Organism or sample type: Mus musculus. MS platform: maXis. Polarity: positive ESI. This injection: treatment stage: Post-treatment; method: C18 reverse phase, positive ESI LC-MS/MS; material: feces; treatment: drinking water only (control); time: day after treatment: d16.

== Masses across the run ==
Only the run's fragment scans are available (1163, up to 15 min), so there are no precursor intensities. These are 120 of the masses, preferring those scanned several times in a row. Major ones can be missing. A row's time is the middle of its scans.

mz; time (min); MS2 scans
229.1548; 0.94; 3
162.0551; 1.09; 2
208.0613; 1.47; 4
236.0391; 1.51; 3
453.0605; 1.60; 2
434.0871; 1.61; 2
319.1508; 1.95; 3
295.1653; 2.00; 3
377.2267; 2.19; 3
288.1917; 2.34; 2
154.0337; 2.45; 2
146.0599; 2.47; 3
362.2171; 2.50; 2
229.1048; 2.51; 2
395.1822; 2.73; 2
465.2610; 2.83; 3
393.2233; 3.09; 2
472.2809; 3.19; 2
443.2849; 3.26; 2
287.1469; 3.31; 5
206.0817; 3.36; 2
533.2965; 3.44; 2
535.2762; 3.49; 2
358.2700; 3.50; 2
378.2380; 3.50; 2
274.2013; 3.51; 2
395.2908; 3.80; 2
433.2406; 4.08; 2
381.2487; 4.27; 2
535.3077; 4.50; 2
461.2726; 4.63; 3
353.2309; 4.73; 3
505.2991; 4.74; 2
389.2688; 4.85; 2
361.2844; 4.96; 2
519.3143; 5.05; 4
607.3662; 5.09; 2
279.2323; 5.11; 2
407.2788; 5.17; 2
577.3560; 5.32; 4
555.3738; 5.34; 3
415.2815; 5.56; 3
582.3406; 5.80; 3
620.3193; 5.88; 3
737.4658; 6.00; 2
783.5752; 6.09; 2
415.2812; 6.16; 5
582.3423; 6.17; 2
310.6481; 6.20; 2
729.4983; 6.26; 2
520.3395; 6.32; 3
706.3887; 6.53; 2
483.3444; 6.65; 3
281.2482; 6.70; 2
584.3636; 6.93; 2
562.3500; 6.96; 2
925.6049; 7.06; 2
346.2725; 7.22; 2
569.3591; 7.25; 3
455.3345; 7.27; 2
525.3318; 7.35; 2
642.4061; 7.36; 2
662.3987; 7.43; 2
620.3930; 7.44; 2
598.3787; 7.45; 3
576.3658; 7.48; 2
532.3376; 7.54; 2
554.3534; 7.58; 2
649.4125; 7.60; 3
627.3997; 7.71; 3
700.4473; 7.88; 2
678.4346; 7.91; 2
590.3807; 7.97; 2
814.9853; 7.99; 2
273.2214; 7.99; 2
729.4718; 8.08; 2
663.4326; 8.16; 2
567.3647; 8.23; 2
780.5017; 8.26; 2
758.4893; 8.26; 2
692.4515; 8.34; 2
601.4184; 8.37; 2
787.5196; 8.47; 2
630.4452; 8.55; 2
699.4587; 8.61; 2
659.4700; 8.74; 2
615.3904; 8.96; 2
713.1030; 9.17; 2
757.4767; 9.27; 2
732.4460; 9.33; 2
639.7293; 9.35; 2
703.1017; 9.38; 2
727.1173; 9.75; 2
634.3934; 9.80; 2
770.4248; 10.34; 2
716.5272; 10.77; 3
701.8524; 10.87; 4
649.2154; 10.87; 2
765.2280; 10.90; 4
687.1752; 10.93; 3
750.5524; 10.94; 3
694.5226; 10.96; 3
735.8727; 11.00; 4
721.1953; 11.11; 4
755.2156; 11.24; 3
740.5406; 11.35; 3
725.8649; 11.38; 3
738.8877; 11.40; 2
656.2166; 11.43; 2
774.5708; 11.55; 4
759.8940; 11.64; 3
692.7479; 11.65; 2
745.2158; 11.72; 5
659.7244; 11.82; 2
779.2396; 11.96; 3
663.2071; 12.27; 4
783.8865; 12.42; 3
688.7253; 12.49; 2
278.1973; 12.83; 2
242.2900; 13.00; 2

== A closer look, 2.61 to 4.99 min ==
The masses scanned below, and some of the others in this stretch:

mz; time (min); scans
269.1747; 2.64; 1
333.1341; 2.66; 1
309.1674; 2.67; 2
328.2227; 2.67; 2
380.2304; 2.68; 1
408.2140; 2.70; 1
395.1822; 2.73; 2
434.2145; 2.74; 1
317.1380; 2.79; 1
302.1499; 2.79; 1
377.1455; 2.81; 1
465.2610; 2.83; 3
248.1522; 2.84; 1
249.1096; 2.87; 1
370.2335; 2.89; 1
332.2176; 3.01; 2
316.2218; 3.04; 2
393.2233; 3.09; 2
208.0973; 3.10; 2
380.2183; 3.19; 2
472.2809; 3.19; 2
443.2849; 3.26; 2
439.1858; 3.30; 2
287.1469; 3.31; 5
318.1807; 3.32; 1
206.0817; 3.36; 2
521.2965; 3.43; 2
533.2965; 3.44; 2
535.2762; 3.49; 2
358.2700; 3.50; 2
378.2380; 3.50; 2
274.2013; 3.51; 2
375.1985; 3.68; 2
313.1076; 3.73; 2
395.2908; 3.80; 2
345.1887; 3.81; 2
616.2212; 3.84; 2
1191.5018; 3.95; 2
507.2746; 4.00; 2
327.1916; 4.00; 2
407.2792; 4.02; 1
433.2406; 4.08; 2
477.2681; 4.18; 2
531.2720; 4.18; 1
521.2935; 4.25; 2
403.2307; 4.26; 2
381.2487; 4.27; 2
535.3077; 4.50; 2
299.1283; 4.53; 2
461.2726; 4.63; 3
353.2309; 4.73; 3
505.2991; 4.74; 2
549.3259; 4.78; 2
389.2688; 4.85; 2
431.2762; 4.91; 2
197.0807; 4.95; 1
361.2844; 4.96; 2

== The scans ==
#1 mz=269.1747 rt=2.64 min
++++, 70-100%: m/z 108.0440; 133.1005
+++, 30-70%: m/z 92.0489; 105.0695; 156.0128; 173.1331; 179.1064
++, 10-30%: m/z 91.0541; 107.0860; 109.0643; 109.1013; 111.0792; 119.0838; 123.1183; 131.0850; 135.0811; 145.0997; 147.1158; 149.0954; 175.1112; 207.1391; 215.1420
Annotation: Ion formula probably C15H25O4+. (p = 0.59).
Annotated peaks: m/z 91.0541 C7H7+ | m/z 105.0695 C8H9+ | m/z 107.0860 C8H11+ | m/z 109.0643 C7H9O+ | m/z 109.1013 C8H13+ | m/z 111.0792 C7H11O+ | m/z 131.0850 C10H11+ | m/z 133.1005 C10H13+ | m/z 135.0811 C9H11O+ | m/z 147.1158 C11H15+ | m/z 149.0954 C10H13O+ | m/z 173.1331 C13H17+ | m/z 175.1112 C12H15O+ | m/z 179.1064 C11H15O2+ (loss of C4H10O2) | m/z 207.1391 C13H19O2+ (loss of C2H6O2) | m/z 215.1420 C15H19O+ (loss of 3 H2O)

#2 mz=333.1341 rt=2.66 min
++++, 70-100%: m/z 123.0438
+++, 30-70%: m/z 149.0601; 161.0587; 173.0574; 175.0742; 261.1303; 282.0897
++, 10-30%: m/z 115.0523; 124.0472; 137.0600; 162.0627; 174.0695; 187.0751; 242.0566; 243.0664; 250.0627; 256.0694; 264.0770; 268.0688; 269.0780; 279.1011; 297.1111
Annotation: Mass differences fit 2 H2O to 297.1111, 3 H2O to 279.1011, C6H10O4 to 187.0751.

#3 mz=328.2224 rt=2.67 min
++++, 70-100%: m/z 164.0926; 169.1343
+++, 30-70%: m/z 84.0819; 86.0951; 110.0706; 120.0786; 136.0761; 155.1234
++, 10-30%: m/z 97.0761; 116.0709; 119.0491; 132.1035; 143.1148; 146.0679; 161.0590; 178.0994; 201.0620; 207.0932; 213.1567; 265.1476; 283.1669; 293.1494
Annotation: Ion C16H30N3O4+, likely [M+H]+ of C16H29N3O4; structure open. A better scan would help confirm this. (p = 0.78).
Annotated peaks: m/z 84.0819 C5H10N+ | m/z 86.0951 C5H12N+ | m/z 97.0761 C5H9N2+ | m/z 110.0706 C5H8N3+ | m/z 116.0709 C5H10NO2+ | m/z 119.0491 C8H7O+ | m/z 136.0761 C8H10NO+ | m/z 161.0590 C10H9O2+ | m/z 164.0926 C6H14NO4+ | m/z 169.1343 C9H17N2O+ | m/z 283.1669 C14H23N2O4+ (loss of C2H7N)
Possible structures for C16H29N3O4 [M+H]+ (probability): Ile-Pro-Val, CCC(C)C(N)C(=O)N1CCCC1C(=O)NC(C(=O)O)C(C)C, p=0.32 | Leu-Pro-Val, CC(C)CC(N)C(=O)N1CCCC1C(=O)NC(C(=O)O)C(C)C, p=0.03 | other, p=0.65

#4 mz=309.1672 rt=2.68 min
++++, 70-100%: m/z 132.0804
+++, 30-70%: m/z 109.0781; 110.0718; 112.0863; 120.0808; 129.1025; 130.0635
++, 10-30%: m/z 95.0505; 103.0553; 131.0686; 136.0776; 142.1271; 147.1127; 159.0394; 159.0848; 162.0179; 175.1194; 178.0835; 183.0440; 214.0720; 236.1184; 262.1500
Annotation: Mass differences fit C6H10O5 to 147.1127, C6H12O6 to 129.1025. Low-mass fragments fit 132.0804 C9H10N+, 120.0808 C8H10N+, 103.0553 C8H7+. Often a marker: 120.0808 (phenylalanine immonium); isomers are possible.

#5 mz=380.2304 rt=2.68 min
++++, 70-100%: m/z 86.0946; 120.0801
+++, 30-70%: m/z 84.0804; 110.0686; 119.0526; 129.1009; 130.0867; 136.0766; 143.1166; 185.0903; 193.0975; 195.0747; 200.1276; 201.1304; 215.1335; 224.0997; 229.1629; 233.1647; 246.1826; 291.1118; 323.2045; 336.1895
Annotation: Low-mass fragments fit 136.0766 C8H10NO+, 84.0804 C5H10N+. Often a marker: 136.0766 (tyrosine immonium), 84.0804 (lysine or pipecolate immonium); isomers are possible.

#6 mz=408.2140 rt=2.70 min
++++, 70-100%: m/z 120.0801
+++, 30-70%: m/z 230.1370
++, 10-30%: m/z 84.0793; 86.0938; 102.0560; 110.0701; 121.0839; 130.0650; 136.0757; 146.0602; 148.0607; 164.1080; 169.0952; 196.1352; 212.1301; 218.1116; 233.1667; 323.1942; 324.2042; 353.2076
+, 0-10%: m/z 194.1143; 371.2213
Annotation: Ion C20H30N3O6+, likely [M+H]+ of C20H29N3O6; structure open. A better scan would help confirm this. (p = 0.75).
Annotated peaks: m/z 102.0560 C4H8NO2+ | m/z 110.0701 C5H8N3+ | m/z 120.0801 C8H10N+ | m/z 130.0650 C9H8N+ | m/z 136.0757 C8H10NO+ | m/z 146.0602 C9H8NO+ | m/z 148.0607 C5H10NO4+ | m/z 164.1080 C10H14NO+ | m/z 194.1143 C6H16N3O4+ | m/z 230.1370 C11H20NO4+ | m/z 323.1942 C17H27N2O4+ (loss of C3H3NO2) | m/z 353.2076 C18H29N2O5+ (loss of C2HNO)
Possible structures for C20H29N3O6 [M+H]+ (probability): Phe-Ile-Glu, CCC(C)C(NC(=O)C(N)Cc1ccccc1)C(=O)NC(CCC(=O)O)C(=O)O, p=0.15 | Phe-Glu-Ile, CCC(C)C(NC(=O)C(CCC(=O)O)NC(=O)C(N)Cc1ccccc1)C(=O)O, p=0.07 | Phe-Leu-Glu, CC(C)CC(NC(=O)C(N)Cc1ccccc1)C(=O)NC(CCC(=O)O)C(=O)O, p=0.07 | Ile-Phe-Glu, CCC(C)C(N)C(=O)NC(Cc1ccccc1)C(=O)NC(CCC(=O)O)C(=O)O, p=0.03 | other, p=0.68

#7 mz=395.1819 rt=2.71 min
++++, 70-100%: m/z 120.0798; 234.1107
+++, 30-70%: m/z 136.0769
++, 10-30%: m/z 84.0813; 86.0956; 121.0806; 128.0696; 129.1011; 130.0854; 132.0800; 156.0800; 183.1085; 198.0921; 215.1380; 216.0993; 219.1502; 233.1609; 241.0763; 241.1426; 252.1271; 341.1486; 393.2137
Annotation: Mass differences fit 3 H2O to 341.1486, C6H8O6 to 219.1502. Low-mass fragments fit 136.0769 C8H10NO+, 86.0956 C5H12N+, 84.0813 C5H10N+. Often a marker: 136.0769 (tyrosine immonium), 86.0956 (leucine or isoleucine immonium), 84.0813 (lysine or pipecolate immonium); isomers are possible. Formula candidates: C19H27N2O7+, score 0.23.

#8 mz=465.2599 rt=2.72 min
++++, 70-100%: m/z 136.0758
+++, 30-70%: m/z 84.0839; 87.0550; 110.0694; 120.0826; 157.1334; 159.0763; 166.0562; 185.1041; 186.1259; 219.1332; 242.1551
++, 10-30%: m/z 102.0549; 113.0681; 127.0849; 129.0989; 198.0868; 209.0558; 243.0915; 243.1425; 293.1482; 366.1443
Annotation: Low-mass fragments fit 102.0549 C4H8NO2+, 87.0550 C3H7N2O+.

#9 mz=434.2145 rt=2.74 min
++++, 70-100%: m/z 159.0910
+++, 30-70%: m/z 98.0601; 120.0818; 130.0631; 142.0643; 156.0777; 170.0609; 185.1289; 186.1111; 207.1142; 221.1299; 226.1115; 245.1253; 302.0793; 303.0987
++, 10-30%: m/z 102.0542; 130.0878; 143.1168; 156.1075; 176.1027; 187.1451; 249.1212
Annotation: Low-mass fragments fit 120.0818 C8H10N+, 102.0542 C4H8NO2+. Often a marker: 120.0818 (phenylalanine immonium); isomers are possible.

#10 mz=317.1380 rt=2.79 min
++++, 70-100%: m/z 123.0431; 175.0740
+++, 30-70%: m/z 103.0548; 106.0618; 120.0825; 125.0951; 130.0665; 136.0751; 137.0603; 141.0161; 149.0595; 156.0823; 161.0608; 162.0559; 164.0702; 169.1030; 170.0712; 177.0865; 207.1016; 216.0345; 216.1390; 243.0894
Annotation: Low-mass fragments fit 103.0548 C8H7+.

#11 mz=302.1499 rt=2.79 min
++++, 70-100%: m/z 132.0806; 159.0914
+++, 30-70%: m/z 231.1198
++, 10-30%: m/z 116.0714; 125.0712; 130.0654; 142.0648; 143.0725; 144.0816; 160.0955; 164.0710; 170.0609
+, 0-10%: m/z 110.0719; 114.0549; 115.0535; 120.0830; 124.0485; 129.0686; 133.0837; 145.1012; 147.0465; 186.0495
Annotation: Likely trp-pro, NC(Cc1c[nH]c2ccccc12)C(=O)N1CCCC1C(=O)O or a close isomer (C16H19N3O3, [M+H]+). (p = 0.78). Likely class: Carboxylic acids and derivatives.
Annotated peaks: m/z 110.0719 C5H8N3+ | m/z 114.0549 C5H8NO2+ | m/z 115.0535 C9H7+ | m/z 116.0714 C5H10NO2+ | m/z 125.0712 C6H9N2O+ | m/z 129.0686 C10H9+ | m/z 130.0654 C9H8N+ | m/z 132.0806 C9H10N+ | m/z 142.0648 C10H8N+ | m/z 144.0816 C10H10N+ | m/z 145.1012 C11H13+ | m/z 159.0914 C10H11N2+ | m/z 164.0710 C9H10NO2+ | m/z 170.0609 C11H8NO+

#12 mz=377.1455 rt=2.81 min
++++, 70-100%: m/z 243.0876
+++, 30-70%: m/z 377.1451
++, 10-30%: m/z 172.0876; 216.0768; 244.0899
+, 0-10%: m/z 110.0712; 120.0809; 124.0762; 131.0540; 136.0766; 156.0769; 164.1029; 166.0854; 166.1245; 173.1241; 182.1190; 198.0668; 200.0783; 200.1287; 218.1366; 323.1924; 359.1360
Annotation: Likely Riboflavin, Cc1cc2nc3c(=O)[nH]c(=O)nc-3n(CC(O)C(O)C(O)CO)c2cc1C (C17H20N4O6, [M+H]+). (p = 0.88). Likely class: Pteridines and derivatives.
Annotated peaks: m/z 110.0712 C5H8N3+ | m/z 120.0809 C8H10N+ | m/z 136.0766 C8H10NO+ | m/z 156.0769 C6H10N3O2+ | m/z 164.1029 C5H14N3O3+ | m/z 166.0854 C9H12NO2+ | m/z 172.0876 C10H10N3+ | m/z 182.1190 C10H16NO2+ | m/z 198.0668 C11H8N3O+ | m/z 216.0768 C11H10N3O2+ | m/z 359.1360 C17H19N4O5+ (loss of H2O) | m/z 377.1451 C17H21N4O6+ (precursor)
Possible structures for C17H20N4O6 [M+H]+ (probability): Riboflavin, Cc1cc2nc3c(=O)[nH]c(=O)nc-3n(CC(O)C(O)C(O)CO)c2cc1C, p=0.88 | other, p=0.12

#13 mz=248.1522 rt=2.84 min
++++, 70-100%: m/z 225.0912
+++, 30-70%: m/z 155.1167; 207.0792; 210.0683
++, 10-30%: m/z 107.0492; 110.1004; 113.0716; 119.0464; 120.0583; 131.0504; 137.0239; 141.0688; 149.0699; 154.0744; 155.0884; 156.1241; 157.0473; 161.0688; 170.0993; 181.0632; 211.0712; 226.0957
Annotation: Low-mass fragments fit 113.0716 C5H9N2O+.

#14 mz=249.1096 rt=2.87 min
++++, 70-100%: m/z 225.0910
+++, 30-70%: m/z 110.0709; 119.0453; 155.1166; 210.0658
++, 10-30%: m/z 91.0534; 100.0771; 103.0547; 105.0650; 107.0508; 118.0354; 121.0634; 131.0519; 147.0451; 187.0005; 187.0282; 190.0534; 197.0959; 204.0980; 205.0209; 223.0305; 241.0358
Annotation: Low-mass fragments fit 105.0650 C3H9N2O2+.

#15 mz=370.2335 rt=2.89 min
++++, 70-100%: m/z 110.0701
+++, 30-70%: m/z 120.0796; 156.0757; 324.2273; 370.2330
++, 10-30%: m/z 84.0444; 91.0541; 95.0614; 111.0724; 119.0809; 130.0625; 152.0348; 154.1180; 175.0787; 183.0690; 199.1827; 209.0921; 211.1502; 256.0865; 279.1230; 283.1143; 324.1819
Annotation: Ion formula probably C18H32N3O5+. (p = 0.58).
Annotated peaks: m/z 84.0444 C4H6NO+ | m/z 91.0541 C7H7+ | m/z 95.0614 C5H7N2+ | m/z 110.0701 C5H8N3+ | m/z 119.0809 C4H11N2O2+ | m/z 120.0796 C8H10N+ | m/z 152.0348 C7H6NO3+ | m/z 156.0757 C6H10N3O2+ | m/z 209.0921 C10H13N2O3+ | m/z 324.1819 C17H26NO5+ (loss of CH6N2) | m/z 324.2273 C17H30N3O3+ (loss of CH2O2) | m/z 370.2330 C18H32N3O5+ (precursor)

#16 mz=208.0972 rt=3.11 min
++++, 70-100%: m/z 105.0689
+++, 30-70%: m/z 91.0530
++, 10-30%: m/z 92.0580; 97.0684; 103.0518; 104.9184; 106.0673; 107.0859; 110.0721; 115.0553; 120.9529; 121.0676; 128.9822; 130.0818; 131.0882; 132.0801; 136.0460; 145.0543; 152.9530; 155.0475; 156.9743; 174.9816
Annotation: Ion C11H14NO3+, likely [M+H]+ of C11H13NO3; structure open. Much of the strong signal is not assigned to this ion.

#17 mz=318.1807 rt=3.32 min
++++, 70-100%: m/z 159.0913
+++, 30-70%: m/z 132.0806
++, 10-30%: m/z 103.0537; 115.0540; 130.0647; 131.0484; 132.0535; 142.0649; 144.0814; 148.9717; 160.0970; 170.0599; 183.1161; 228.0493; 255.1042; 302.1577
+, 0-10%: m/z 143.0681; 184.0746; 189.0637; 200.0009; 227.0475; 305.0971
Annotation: Ion formula probably C17H24N3O3+. (p = 0.57). Likely class: Carboxylic acids and derivatives.
Annotated peaks: m/z 103.0537 C8H7+ | m/z 115.0540 C9H7+ | m/z 130.0647 C9H8N+ | m/z 131.0484 C9H7O+ | m/z 132.0806 C9H10N+ | m/z 142.0649 C10H8N+ | m/z 144.0814 C10H10N+ | m/z 159.0913 C10H11N2+ | m/z 170.0599 C11H8NO+ | m/z 183.1161 C14H15+ | m/z 184.0746 C12H10NO+
Possible structures for C17H23N3O3 [M+H]+ (probability): tryptophylisoleucine, CCC(C)C(NC(=O)C(N)Cc1c[nH]c2ccccc12)C(=O)O, p=0.22 | CC(C)CC(NC(=O)C(N)Cc1c[nH]c2ccccc12)C(=O)O, p=0.13 | other, p=0.65

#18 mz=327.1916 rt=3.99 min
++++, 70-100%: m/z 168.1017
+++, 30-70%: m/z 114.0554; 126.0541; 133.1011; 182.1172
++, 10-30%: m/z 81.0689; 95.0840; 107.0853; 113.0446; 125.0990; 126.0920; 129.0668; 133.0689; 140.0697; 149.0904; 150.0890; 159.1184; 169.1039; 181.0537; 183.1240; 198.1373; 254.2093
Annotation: Low-mass fragments fit 133.1011 C10H13+, 126.0920 C7H12NO+, 114.0554 C5H8NO2+, 107.0853 C8H11+. Formula candidates: C16H27N2O5+, score 0.33.

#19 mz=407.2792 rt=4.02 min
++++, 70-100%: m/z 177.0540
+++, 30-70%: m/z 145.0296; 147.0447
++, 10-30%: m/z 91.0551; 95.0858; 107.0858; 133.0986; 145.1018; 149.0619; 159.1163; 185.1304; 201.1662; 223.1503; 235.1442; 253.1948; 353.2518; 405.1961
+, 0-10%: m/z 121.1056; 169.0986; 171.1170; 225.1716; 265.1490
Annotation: Ion formula probably C24H39O5+. (p = 0.90).
Annotated peaks: m/z 91.0551 C7H7+ | m/z 95.0858 C7H11+ | m/z 107.0858 C8H11+ | m/z 145.0296 C9H5O2+ | m/z 145.1018 C11H13+ | m/z 147.0447 C9H7O2+ | m/z 159.1163 C12H15+ | m/z 171.1170 C13H15+ | m/z 177.0540 C10H9O3+

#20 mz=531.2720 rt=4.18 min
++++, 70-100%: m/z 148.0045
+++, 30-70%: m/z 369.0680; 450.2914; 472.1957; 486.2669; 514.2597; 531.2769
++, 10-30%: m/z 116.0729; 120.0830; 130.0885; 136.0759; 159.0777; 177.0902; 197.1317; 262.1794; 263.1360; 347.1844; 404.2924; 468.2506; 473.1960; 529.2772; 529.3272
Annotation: Mass differences fit C3H9N to 472.1957.

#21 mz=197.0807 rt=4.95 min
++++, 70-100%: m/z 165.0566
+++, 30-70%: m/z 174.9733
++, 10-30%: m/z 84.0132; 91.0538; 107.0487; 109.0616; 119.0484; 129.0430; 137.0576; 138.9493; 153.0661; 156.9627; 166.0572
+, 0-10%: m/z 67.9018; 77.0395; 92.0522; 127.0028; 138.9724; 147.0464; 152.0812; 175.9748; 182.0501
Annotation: Composition C10H13O4+; not identified further. Much of the strong signal is not assigned to this ion.

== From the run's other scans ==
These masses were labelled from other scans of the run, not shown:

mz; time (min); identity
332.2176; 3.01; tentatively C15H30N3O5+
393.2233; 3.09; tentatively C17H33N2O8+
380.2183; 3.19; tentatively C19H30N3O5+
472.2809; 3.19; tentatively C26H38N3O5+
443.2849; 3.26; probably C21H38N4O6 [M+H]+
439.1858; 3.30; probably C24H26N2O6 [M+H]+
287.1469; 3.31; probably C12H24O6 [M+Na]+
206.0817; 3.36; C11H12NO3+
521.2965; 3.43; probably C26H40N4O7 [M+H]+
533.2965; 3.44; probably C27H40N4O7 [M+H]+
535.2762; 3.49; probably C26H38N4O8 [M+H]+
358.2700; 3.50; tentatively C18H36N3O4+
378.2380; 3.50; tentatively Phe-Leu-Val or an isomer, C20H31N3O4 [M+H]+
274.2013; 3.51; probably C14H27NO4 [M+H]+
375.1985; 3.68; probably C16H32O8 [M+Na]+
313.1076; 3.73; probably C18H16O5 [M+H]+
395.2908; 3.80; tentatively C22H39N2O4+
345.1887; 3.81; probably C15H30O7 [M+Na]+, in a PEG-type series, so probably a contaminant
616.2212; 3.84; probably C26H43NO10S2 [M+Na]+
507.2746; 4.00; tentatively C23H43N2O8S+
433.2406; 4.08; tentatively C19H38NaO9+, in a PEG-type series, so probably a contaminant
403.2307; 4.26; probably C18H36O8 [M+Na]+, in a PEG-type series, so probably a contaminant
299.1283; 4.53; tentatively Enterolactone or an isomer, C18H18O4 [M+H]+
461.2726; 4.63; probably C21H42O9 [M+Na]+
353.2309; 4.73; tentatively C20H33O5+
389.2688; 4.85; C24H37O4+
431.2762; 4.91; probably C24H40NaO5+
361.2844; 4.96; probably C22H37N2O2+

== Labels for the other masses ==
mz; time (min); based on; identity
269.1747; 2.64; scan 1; tentatively C15H25O4+
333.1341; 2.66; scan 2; unknown
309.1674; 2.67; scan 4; unknown
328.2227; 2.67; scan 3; probably C16H29N3O4 [M+H]+
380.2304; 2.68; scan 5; unknown
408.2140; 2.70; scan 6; probably C20H29N3O6 [M+H]+
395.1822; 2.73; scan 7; unknown
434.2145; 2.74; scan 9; unknown
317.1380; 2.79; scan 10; unknown
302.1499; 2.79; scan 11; likely trp-pro or an isomer, C16H19N3O3 [M+H]+
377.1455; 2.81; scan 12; likely Riboflavin, C17H20N4O6 [M+H]+
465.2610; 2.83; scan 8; unknown
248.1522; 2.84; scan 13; unknown
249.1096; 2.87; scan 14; unknown
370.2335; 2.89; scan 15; tentatively C18H32N3O5+
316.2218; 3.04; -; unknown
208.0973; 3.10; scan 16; probably C11H13NO3 [M+H]+ (the spectrum may be mixed)
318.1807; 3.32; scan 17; tentatively C17H24N3O3+
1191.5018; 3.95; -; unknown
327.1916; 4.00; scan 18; unknown
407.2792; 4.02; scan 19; tentatively C24H39O5+
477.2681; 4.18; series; probably a PEG-type polymer or detergent, in a series 44.026 Da apart in neutral mass
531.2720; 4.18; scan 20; unknown
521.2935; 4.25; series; probably a PEG-type polymer or detergent, in a series 44.026 Da apart in neutral mass
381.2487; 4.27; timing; probably [M+H]+ of the molecule that gives 403.2307 (C18H36O8), in a PEG-type series, so probably a contaminant
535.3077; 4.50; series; probably a PEG-type polymer or detergent, in a series 44.026 Da apart in neutral mass
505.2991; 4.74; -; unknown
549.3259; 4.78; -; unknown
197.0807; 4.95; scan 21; probably C10H13O4+ (the spectrum may be mixed)

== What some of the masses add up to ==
- At 4.26 min, 2 masses probably come from one molecule, C18H36O8, in a PEG-type series, so probably a contaminant: 403.2307 [M+Na]+ and 381.2487 [M+H]+.